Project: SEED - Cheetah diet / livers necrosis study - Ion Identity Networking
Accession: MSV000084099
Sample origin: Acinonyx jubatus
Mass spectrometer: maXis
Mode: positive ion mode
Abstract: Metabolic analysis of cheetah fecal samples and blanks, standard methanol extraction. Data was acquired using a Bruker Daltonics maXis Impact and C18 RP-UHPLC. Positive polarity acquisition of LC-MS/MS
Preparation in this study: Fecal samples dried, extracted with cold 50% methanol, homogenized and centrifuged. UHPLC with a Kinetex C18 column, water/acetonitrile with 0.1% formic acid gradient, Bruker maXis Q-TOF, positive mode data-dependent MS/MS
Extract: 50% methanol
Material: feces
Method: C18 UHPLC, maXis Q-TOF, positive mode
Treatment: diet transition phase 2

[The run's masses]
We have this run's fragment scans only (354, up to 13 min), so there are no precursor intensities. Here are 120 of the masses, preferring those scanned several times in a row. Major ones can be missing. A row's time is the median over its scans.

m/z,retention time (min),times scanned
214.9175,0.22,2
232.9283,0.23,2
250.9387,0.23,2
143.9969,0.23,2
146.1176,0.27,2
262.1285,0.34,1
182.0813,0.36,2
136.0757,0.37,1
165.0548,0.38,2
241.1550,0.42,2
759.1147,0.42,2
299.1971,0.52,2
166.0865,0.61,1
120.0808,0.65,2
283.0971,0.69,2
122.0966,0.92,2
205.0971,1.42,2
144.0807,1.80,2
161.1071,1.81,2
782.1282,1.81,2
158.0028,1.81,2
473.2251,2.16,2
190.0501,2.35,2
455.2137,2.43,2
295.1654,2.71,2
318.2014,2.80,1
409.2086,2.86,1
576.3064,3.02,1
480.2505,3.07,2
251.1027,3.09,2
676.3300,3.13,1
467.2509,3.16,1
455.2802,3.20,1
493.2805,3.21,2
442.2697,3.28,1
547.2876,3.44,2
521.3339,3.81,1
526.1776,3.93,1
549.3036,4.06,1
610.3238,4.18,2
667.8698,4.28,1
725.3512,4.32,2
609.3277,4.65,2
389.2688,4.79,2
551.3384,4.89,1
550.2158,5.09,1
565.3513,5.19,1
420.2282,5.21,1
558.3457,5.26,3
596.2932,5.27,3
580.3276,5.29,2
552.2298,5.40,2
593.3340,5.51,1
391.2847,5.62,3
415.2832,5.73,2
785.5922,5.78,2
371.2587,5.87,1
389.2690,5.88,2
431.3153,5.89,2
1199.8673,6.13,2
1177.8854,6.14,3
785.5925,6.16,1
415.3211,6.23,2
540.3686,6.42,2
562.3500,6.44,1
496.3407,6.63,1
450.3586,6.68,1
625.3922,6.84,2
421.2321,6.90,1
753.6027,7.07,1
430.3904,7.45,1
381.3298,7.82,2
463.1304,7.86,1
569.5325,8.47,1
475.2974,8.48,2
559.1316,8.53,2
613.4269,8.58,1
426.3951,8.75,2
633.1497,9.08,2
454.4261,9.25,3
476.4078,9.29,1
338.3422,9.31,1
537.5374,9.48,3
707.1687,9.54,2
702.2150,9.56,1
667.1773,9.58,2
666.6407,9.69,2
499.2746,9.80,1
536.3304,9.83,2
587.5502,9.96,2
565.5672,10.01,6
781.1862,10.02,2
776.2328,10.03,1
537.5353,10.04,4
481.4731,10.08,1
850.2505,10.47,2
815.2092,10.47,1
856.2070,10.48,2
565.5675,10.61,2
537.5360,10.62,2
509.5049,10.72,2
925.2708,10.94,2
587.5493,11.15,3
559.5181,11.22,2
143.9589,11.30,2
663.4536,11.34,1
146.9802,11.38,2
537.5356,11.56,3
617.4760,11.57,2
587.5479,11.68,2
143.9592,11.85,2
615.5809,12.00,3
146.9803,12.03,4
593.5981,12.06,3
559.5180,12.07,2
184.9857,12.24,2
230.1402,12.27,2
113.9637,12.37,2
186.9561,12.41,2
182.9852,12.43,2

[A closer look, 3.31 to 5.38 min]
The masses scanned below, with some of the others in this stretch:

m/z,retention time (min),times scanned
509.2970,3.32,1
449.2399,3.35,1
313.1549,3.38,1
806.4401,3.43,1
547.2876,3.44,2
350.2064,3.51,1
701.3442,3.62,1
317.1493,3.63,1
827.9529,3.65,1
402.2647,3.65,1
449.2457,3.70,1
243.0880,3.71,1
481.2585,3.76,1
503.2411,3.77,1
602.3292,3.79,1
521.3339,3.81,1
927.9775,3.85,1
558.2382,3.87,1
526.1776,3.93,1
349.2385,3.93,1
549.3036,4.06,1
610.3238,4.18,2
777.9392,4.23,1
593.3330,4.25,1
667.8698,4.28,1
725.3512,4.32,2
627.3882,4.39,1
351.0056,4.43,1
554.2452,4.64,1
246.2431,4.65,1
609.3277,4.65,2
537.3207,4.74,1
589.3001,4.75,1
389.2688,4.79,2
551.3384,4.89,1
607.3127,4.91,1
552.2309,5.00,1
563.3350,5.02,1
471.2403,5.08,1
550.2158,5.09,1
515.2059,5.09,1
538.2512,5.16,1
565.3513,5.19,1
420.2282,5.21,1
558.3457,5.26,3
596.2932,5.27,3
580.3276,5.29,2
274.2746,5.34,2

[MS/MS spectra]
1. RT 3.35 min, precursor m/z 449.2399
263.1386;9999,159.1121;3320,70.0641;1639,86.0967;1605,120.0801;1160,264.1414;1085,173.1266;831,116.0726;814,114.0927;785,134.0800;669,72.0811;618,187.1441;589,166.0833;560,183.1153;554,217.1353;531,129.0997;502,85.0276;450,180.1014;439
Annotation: Ion C22H33N4O6+, likely [M+H]+ of C22H32N4O6; structure open. Confidence 0.92.
Fragment ions:
263.1386 = C14H19N2O3+
187.1441 = C9H19N2O2+
180.1014 = C10H14NO2+
159.1121 = C7H15N2O2+
120.0801 = C8H10N+
86.0967 = C5H12N+
85.0276 = C4H5O2+
72.0811 = C4H10N+
Possible structures for C22H32N4O6 [M+H]+ (probability):
CC(C)C(NC(=O)C(N)CO)C(=O)N1CCCC1C(=O)NC(Cc1ccccc1)C(=O)O (in silico), p=0.22
not listed, p=0.78

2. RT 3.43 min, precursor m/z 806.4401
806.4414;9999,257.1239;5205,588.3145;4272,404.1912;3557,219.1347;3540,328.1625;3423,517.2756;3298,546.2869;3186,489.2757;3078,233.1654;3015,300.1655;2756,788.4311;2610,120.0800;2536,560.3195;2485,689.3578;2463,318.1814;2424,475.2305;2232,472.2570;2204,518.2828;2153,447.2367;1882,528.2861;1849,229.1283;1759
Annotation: Tentative composition C37H60N9O11+. Confidence 0.71.
Fragment ions:
806.4414 = C37H60N9O11+ precursor
788.4311 = C37H58N9O10+ loss of H2O
546.2869 = C22H40N7O9+
404.1912 = C18H30NO9+
318.1814 = C17H24N3O3+
300.1655 = C11H26NO8+
233.1654 = C14H21N2O+
229.1283 = C7H15N7O2+•
120.0800 = C8H10N+

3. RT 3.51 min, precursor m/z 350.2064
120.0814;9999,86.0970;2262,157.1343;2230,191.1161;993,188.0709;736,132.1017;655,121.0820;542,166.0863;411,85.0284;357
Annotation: Ion C18H28N3O4+, likely [M+H]+ of C18H27N3O4; structure open. Confidence 1.00.
Fragment ions:
188.0709 = C11H10NO2+
166.0863 = C9H12NO2+
157.1343 = C8H17N2O+
132.1017 = C6H14NO2+
120.0814 = C8H10N+
86.0970 = C5H12N+
Possible structures for C18H27N3O4 [M+H]+ (probability):
Phe-Ala-Ile, CCC(C)C(NC(=O)C(C)NC(=O)C(N)Cc1ccccc1)C(=O)O, p=0.10
Ala-Phe-Leu, CC(C)CC(NC(=O)C(Cc1ccccc1)NC(=O)C(C)N)C(=O)O, p=0.05
not listed, p=0.85

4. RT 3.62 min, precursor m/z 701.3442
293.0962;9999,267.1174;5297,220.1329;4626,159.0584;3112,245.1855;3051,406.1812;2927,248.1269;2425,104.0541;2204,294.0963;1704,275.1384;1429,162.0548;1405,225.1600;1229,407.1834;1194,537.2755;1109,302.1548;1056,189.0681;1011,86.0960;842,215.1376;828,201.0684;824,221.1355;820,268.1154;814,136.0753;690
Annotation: Small ions: 86.0960 C5H12N+. Tentative formulas, best first: C40H48F2N4O3P+, score 0.31; C37H49F3N4O4P+, score 0.19. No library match.

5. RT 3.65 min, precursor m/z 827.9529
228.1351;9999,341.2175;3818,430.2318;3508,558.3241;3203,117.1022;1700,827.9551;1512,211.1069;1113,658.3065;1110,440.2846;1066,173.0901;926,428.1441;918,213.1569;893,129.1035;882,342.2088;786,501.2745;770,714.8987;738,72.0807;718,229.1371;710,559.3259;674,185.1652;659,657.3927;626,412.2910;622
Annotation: Small ions: 117.1022 C5H13N2O+, 72.0807 C4H10N+. No formula scored well. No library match.

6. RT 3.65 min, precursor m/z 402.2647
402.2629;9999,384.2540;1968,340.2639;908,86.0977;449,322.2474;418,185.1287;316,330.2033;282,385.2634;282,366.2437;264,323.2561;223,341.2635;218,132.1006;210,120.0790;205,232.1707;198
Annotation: Tentative composition C24H36NO4+. A better scan would help confirm this. Confidence 0.83.
Fragment ions:
402.2629 = C24H36NO4+ precursor
384.2540 = C24H34NO3+ loss of H2O
366.2437 = C24H32NO2+ loss of 2 H2O
340.2639 = C23H34NO+ loss of CH2O3
232.1707 = C15H22NO+
Possible structures for C24H35NO4 [M+H]+ (probability):
Aspochalasin D, CC1=CC2C=C(C)C(C)C3C(CC(C)C)N=C(O)C23C(=O)C=CC(O)C(O)CC1, p=0.12
Aspochalasin S, CC1=CC2C=C(C)C(C)C3C(CC(C)C)NC(=O)C23C(=O)CC(O)C(=O)CCC1, p=0.04
Aspochalasin P, CC1=CC2C=C(C)C(C)C3C(CC(C)C)NC(=O)C23C(=O)CCC(=O)C(O)CC1, p=0.03
not listed, p=0.81

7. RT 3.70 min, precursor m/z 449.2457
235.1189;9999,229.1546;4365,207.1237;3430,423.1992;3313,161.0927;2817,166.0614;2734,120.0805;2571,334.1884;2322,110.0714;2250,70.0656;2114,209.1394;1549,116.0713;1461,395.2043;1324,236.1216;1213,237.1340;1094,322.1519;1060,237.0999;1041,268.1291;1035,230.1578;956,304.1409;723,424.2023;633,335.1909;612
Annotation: Reads as magnesium adduct ion (MgC17H37N4O8+). Confidence 0.81.

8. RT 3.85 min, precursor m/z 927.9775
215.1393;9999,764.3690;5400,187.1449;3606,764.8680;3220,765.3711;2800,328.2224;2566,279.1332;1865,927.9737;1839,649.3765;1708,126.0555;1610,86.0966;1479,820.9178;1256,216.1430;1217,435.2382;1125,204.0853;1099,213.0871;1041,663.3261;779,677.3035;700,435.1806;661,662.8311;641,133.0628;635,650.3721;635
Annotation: Small ions: 126.0555 C6H8NO2+, 86.0966 C5H12N+. No formula scored well. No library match.

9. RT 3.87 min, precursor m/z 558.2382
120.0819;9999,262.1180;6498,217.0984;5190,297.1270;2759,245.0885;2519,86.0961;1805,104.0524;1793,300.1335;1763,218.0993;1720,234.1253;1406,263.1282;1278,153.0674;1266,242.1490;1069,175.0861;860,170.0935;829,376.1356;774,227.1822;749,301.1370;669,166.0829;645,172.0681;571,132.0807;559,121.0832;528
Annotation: The ion is C27H36N5O6S+. Confidence 1.00. Likely class: Polypeptides.
Fragment ions:
262.1180 = C13H16N3O3+
245.0885 = C8H13N4O5+
234.1253 = C14H18O3+•
227.1822 = C14H27S+
175.0861 = C10H11N2O+
166.0829 = C4H12N3O4+
132.0807 = C9H10N+
104.0524 = C4H10NS+
86.0961 = C5H12N+

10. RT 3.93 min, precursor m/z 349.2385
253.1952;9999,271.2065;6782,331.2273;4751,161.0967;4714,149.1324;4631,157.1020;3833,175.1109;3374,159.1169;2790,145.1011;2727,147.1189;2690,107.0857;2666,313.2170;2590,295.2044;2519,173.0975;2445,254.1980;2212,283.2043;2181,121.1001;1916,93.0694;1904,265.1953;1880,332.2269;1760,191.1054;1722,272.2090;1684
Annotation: Ion C21H33O4+, likely [M+H]+ of C21H32O4; structure open. Confidence 0.80. Likely class: Steroids and steroid derivatives.
Fragment ions:
331.2273 = C21H31O3+ loss of H2O
313.2170 = C21H29O2+ loss of 2 H2O
271.2065 = C19H27O+ loss of C2H6O3
265.1953 = C20H25+
253.1952 = C19H25+
175.1109 = C12H15O+
161.0967 = C11H13O+
159.1169 = C12H15+
157.1020 = C12H13+
149.1324 = C11H17+
145.1011 = C11H13+
107.0857 = C8H11+
93.0694 = C7H9+
Possible structures for C21H32O4 [M+H]+ (probability):
CC(=O)C1(O)CCC2C3CCC4CC(O)CCC4(C)C3C(=O)CC21C, p=0.44
Alfadolone, CC12CC(=O)C3C(CCC4CC(O)CCC43C)C1CCC2C(=O)CO, p=0.30
CC(=O)C1(O)CCC2C3CC(=O)C4CC(O)CCC4(C)C3CCC21C, p=0.06
not listed, p=0.20

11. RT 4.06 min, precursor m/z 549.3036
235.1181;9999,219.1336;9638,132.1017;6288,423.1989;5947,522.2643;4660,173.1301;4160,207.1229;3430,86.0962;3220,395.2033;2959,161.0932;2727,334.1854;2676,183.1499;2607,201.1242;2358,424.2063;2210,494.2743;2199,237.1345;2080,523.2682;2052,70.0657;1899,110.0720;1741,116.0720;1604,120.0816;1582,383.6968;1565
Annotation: Small ions: 132.1017 C6H14NO2+, 86.0962 C5H12N+, 70.0657 C4H8N+. Often a marker: 86.0962 (leucine or isoleucine immonium), 70.0657 (proline immonium); isomers are possible. No formula scored well. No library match.

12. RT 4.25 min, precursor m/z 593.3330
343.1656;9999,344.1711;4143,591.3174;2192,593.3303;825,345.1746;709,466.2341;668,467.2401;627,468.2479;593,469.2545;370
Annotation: Ion C33H45N4O6+, likely [M+H]+ of C33H44N4O6; structure open. Confidence 0.86. Likely class: Tetrapyrroles and derivatives.
Fragment ions:
593.3303 = C33H45N4O6+ precursor
468.2479 = C26H34N3O5+
466.2341 = C26H32N3O5+
343.1656 = C19H23N2O4+
Possible structures for C33H44N4O6 [M+H]+ (probability):
CCC1=C(C)C(=O)NC1CC1=NC(=Cc2[nH]c(CC3NC(=O)C(CC)C3C)c(C)c2CCC(=O)O)C(CCC(=O)O)=C1C (in silico), p=0.12
CCC=C(C)C(Cc1[nH]c(C=C2N=C(CC3NC(=O)C(C)=C3CC)C(C)=C2CCC(=O)O)c(CCC(=O)O)c1C)NC=O, p=0.04
not listed, p=0.84

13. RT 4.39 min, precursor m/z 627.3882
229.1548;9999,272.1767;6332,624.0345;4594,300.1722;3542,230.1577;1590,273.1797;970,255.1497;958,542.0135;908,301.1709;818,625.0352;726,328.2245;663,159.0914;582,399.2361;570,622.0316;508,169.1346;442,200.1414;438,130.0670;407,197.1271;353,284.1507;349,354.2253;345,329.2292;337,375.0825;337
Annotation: Ion C33H51N6O6+, likely [M+H]+ of C33H50N6O6; structure open. Confidence 0.98.
Fragment ions:
399.2361 = C17H31N6O5+
301.1709 = C21H21N2+
300.1722 = C19H24O3+•
272.1767 = C16H22N3O+
255.1497 = C16H19N2O+
229.1548 = C11H21N2O3+
169.1346 = C9H17N2O+
159.0914 = C10H11N2+

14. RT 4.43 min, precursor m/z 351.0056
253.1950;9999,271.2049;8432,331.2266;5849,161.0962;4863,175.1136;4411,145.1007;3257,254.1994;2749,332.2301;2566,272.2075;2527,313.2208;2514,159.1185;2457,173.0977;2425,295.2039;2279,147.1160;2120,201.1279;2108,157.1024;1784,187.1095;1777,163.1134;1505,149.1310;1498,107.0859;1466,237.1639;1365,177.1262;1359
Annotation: Small ions: 145.1007 C11H13+, 107.0859 C8H11+. No formula scored well. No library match.

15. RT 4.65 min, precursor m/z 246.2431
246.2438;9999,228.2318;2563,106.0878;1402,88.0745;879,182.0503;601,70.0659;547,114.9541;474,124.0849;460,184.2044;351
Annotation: The ion is C14H32NO2+. A better scan would help confirm this.

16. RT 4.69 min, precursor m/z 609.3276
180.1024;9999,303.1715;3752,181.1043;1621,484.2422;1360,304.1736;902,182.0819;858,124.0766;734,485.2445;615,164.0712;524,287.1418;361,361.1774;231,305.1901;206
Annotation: Ion C33H45N4O7+, likely [M+H]+ of C33H44N4O7; structure open. Confidence 0.86. Likely class: Tetrapyrroles and derivatives.
Fragment ions:
303.1715 = C17H23N2O3+
182.0819 = C9H12NO3+
180.1024 = C10H14NO2+
164.0712 = C9H10NO2+
124.0766 = C7H10NO+

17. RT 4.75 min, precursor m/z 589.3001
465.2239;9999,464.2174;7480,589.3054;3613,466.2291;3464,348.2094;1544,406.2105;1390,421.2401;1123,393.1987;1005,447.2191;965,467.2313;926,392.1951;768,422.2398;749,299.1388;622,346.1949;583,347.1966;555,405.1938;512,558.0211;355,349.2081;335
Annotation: Ion C33H41N4O6+, likely [M+H]+ of C33H40N4O6; structure open.

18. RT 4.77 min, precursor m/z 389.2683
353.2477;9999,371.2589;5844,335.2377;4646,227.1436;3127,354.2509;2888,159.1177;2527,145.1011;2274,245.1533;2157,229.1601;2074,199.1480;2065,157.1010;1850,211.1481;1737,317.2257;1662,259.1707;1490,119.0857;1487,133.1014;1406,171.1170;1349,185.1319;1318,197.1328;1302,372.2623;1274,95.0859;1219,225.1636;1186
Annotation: Tentatively 2b-Hydroxycholate, CC(CCC(=O)O)C1CCC2C3C(O)CC4CC(O)C(O)CC4(C)C3CC(O)C12C or a related isomer (C24H40O6, [M+H-2H2O]+). Confidence 0.58.
Fragment ions:
371.2589 = C24H35O3+ loss of H2O
353.2477 = C24H33O2+ loss of 2 H2O
335.2377 = C24H31O+ loss of 3 H2O
317.2257 = C24H29+
245.1533 = C16H21O2+
227.1436 = C16H19O+
225.1636 = C17H21+
211.1481 = C16H19+
199.1480 = C15H19+
197.1328 = C15H17+
185.1319 = C14H17+
171.1170 = C13H15+
159.1177 = C12H15+
157.1010 = C12H13+
145.1011 = C11H13+
133.1014 = C10H13+
119.0857 = C9H11+
95.0859 = C7H11+

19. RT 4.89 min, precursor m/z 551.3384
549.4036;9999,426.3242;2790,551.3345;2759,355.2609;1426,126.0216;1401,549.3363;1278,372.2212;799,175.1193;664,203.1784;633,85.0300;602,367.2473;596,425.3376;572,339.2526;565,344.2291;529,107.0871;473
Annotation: Tentative composition C26H51N2O8S+. A better scan would help confirm this.

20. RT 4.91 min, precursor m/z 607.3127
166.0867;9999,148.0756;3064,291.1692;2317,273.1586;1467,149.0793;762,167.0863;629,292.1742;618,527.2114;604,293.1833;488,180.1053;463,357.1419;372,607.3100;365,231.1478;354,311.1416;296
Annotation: Ion C33H43N4O7+, likely [M+H]+ of C33H42N4O7; structure open. Confidence 0.72. Likely class: Tetrapyrroles and derivatives.
Fragment ions:
607.3100 = C33H43N4O7+ precursor
167.0863 = C13H11+
166.0867 = C9H12NO2+
148.0756 = C9H10NO+

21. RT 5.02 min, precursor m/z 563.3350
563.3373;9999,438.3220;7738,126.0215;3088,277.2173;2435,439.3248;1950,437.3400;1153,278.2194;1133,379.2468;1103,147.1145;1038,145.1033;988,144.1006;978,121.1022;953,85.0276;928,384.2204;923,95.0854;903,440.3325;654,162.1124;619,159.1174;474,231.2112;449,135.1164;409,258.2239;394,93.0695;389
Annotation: Tentative composition C27H51N2O8S+. Confidence 0.72.
Fragment ions:
563.3373 = C27H51N2O8S+ precursor
438.3220 = C25H44NO5+
384.2204 = C20H34NO4S+
379.2468 = C22H35O5+
277.2173 = C18H29O2+
231.2112 = C17H27+
162.1124 = C7H16NO3+
159.1174 = C12H15+
135.1164 = C10H15+
126.0215 = C2H8NO3S+
121.1022 = C9H13+
95.0854 = C7H11+
93.0695 = C7H9+
85.0276 = C4H5O2+
Possible structures for C27H50N2O8S [M+H]+ (probability):
C[N+](C)(C)CC(CC(=O)[O-])OC(=O)CCCCCCCC=CCCCCCCCC(=O)NCCS(=O)(=O)O (in silico), p=0.18
not listed, p=0.82

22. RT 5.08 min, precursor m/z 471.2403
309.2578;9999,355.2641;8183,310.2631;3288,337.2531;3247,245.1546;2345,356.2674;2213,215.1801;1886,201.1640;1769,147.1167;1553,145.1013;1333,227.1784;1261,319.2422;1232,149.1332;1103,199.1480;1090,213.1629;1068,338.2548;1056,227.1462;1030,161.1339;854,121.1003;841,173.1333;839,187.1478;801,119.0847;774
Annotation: Ion C24H39O7S+, likely [M+H]+ of C24H38O7S; structure open. Confidence 0.84. Likely class: Steroids and steroid derivatives.
Fragment ions:
309.2578 = C23H33+
245.1546 = C16H21O2+
227.1462 = C13H23OS+
215.1801 = C16H23+
201.1640 = C15H21+
199.1480 = C15H19+
187.1478 = C14H19+
173.1333 = C13H17+
149.1332 = C11H17+
147.1167 = C11H15+
145.1013 = C11H13+
121.1003 = C9H13+
119.0847 = C9H11+
Possible structures for C24H38O7S [M+H]+ (probability):
CC(CCC(=O)O)C1CCC2C3CCC4CC(OS(=O)(=O)O)CCC4(C)C3CC(=O)C12C (in silico), p=0.13
not listed, p=0.87

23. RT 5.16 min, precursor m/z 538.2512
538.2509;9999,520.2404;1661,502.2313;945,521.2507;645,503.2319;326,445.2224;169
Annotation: Mass differences fit H2O to 520.2404, 2 H2O to 502.2313. Tentative formulas, best first: C27H37N3NaO7+, score 0.17. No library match.

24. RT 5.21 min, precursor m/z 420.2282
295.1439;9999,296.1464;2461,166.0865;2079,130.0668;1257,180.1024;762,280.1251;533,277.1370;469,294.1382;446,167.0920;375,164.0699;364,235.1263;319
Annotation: Tentative composition C25H30N3O3+. Confidence 0.61.
Fragment ions:
295.1439 = C18H19N2O2+
180.1024 = C10H14NO2+
166.0865 = C9H12NO2+

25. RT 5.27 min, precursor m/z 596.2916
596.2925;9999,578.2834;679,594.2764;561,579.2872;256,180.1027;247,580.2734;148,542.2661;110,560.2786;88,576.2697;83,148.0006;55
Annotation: Ion C26H46NO14+; neutral C26H45NO14, RDBE 5; structure open.
Fragment ions:
596.2925 = C26H46NO14+ precursor
580.2734 = C26H44O14+•
578.2834 = C26H44NO13+ loss of H2O
180.1027 = C10H14NO2+

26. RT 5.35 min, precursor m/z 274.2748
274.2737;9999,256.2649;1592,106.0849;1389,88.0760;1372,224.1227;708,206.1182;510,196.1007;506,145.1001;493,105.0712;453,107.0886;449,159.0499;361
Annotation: Ion C16H36NO2+, likely [M+H]+ of C16H35NO2; structure open.

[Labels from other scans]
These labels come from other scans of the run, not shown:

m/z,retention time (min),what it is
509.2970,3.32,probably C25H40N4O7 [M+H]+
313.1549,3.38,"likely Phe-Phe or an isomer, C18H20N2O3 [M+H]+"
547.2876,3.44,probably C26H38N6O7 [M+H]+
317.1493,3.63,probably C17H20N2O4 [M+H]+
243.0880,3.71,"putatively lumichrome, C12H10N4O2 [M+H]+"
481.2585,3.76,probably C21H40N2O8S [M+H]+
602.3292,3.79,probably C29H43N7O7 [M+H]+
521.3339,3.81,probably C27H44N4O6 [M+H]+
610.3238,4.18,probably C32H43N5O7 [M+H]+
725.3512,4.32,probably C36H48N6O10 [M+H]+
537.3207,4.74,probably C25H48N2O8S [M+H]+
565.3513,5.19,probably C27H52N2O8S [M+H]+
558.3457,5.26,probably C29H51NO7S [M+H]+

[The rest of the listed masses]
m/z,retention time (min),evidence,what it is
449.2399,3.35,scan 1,probably C22H32N4O6 [M+H]+
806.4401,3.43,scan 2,tentatively C37H60N9O11+
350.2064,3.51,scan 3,probably C18H27N3O4 [M+H]+
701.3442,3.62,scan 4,unlabelled
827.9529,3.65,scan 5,unlabelled
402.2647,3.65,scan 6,tentatively C24H36NO4+
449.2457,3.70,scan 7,probably a magnesium adduct ion
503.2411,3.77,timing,probably [M+Na]+ of the molecule that gives 481.2585 (C21H40N2O8S)
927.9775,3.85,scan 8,unlabelled
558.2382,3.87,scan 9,C27H36N5O6S+
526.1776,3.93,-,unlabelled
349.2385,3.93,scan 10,probably C21H32O4 [M+H]+
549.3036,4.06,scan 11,unlabelled
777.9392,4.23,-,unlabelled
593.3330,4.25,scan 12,probably C33H44N4O6 [M+H]+
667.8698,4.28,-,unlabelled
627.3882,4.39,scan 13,probably C33H50N6O6 [M+H]+
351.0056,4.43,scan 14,unlabelled
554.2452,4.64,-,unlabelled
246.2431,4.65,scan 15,probably C14H32NO2+
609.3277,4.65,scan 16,probably C33H44N4O7 [M+H]+
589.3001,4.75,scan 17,probably C33H40N4O6 [M+H]+
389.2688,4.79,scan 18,"tentatively 2b-Hydroxycholate or an isomer, C24H40O6 [M+H-2H2O]+"
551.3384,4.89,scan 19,tentatively C26H51N2O8S+
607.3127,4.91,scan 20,probably C33H42N4O7 [M+H]+
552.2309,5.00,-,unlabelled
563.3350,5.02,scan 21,tentatively C27H51N2O8S+
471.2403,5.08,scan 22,probably C24H38O7S [M+H]+
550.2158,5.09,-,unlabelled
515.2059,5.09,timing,probably [M+2Na-H]+ of the molecule that gives 471.2403 (C24H38O7S)
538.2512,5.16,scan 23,unlabelled
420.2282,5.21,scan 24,tentatively C25H30N3O3+
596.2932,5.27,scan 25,C26H46NO14+
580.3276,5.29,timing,probably [M+Na]+ of the molecule that gives 558.3457 (C29H51NO7S)
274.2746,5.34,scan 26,probably C16H35NO2 [M+H]+

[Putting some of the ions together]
- At 3.76 min, 2 masses probably come from one molecule, C21H40N2O8S: 481.2585 [M+H]+ and 503.2411 [M+Na]+.
- At 5.08 min, 2 masses probably come from one molecule, C24H38O7S: 471.2403 [M+H]+ and 515.2059 [M+2Na-H]+.
- At 5.26 min, 2 masses probably come from one molecule, C29H51NO7S: 558.3457 [M+H]+ and 580.3276 [M+Na]+.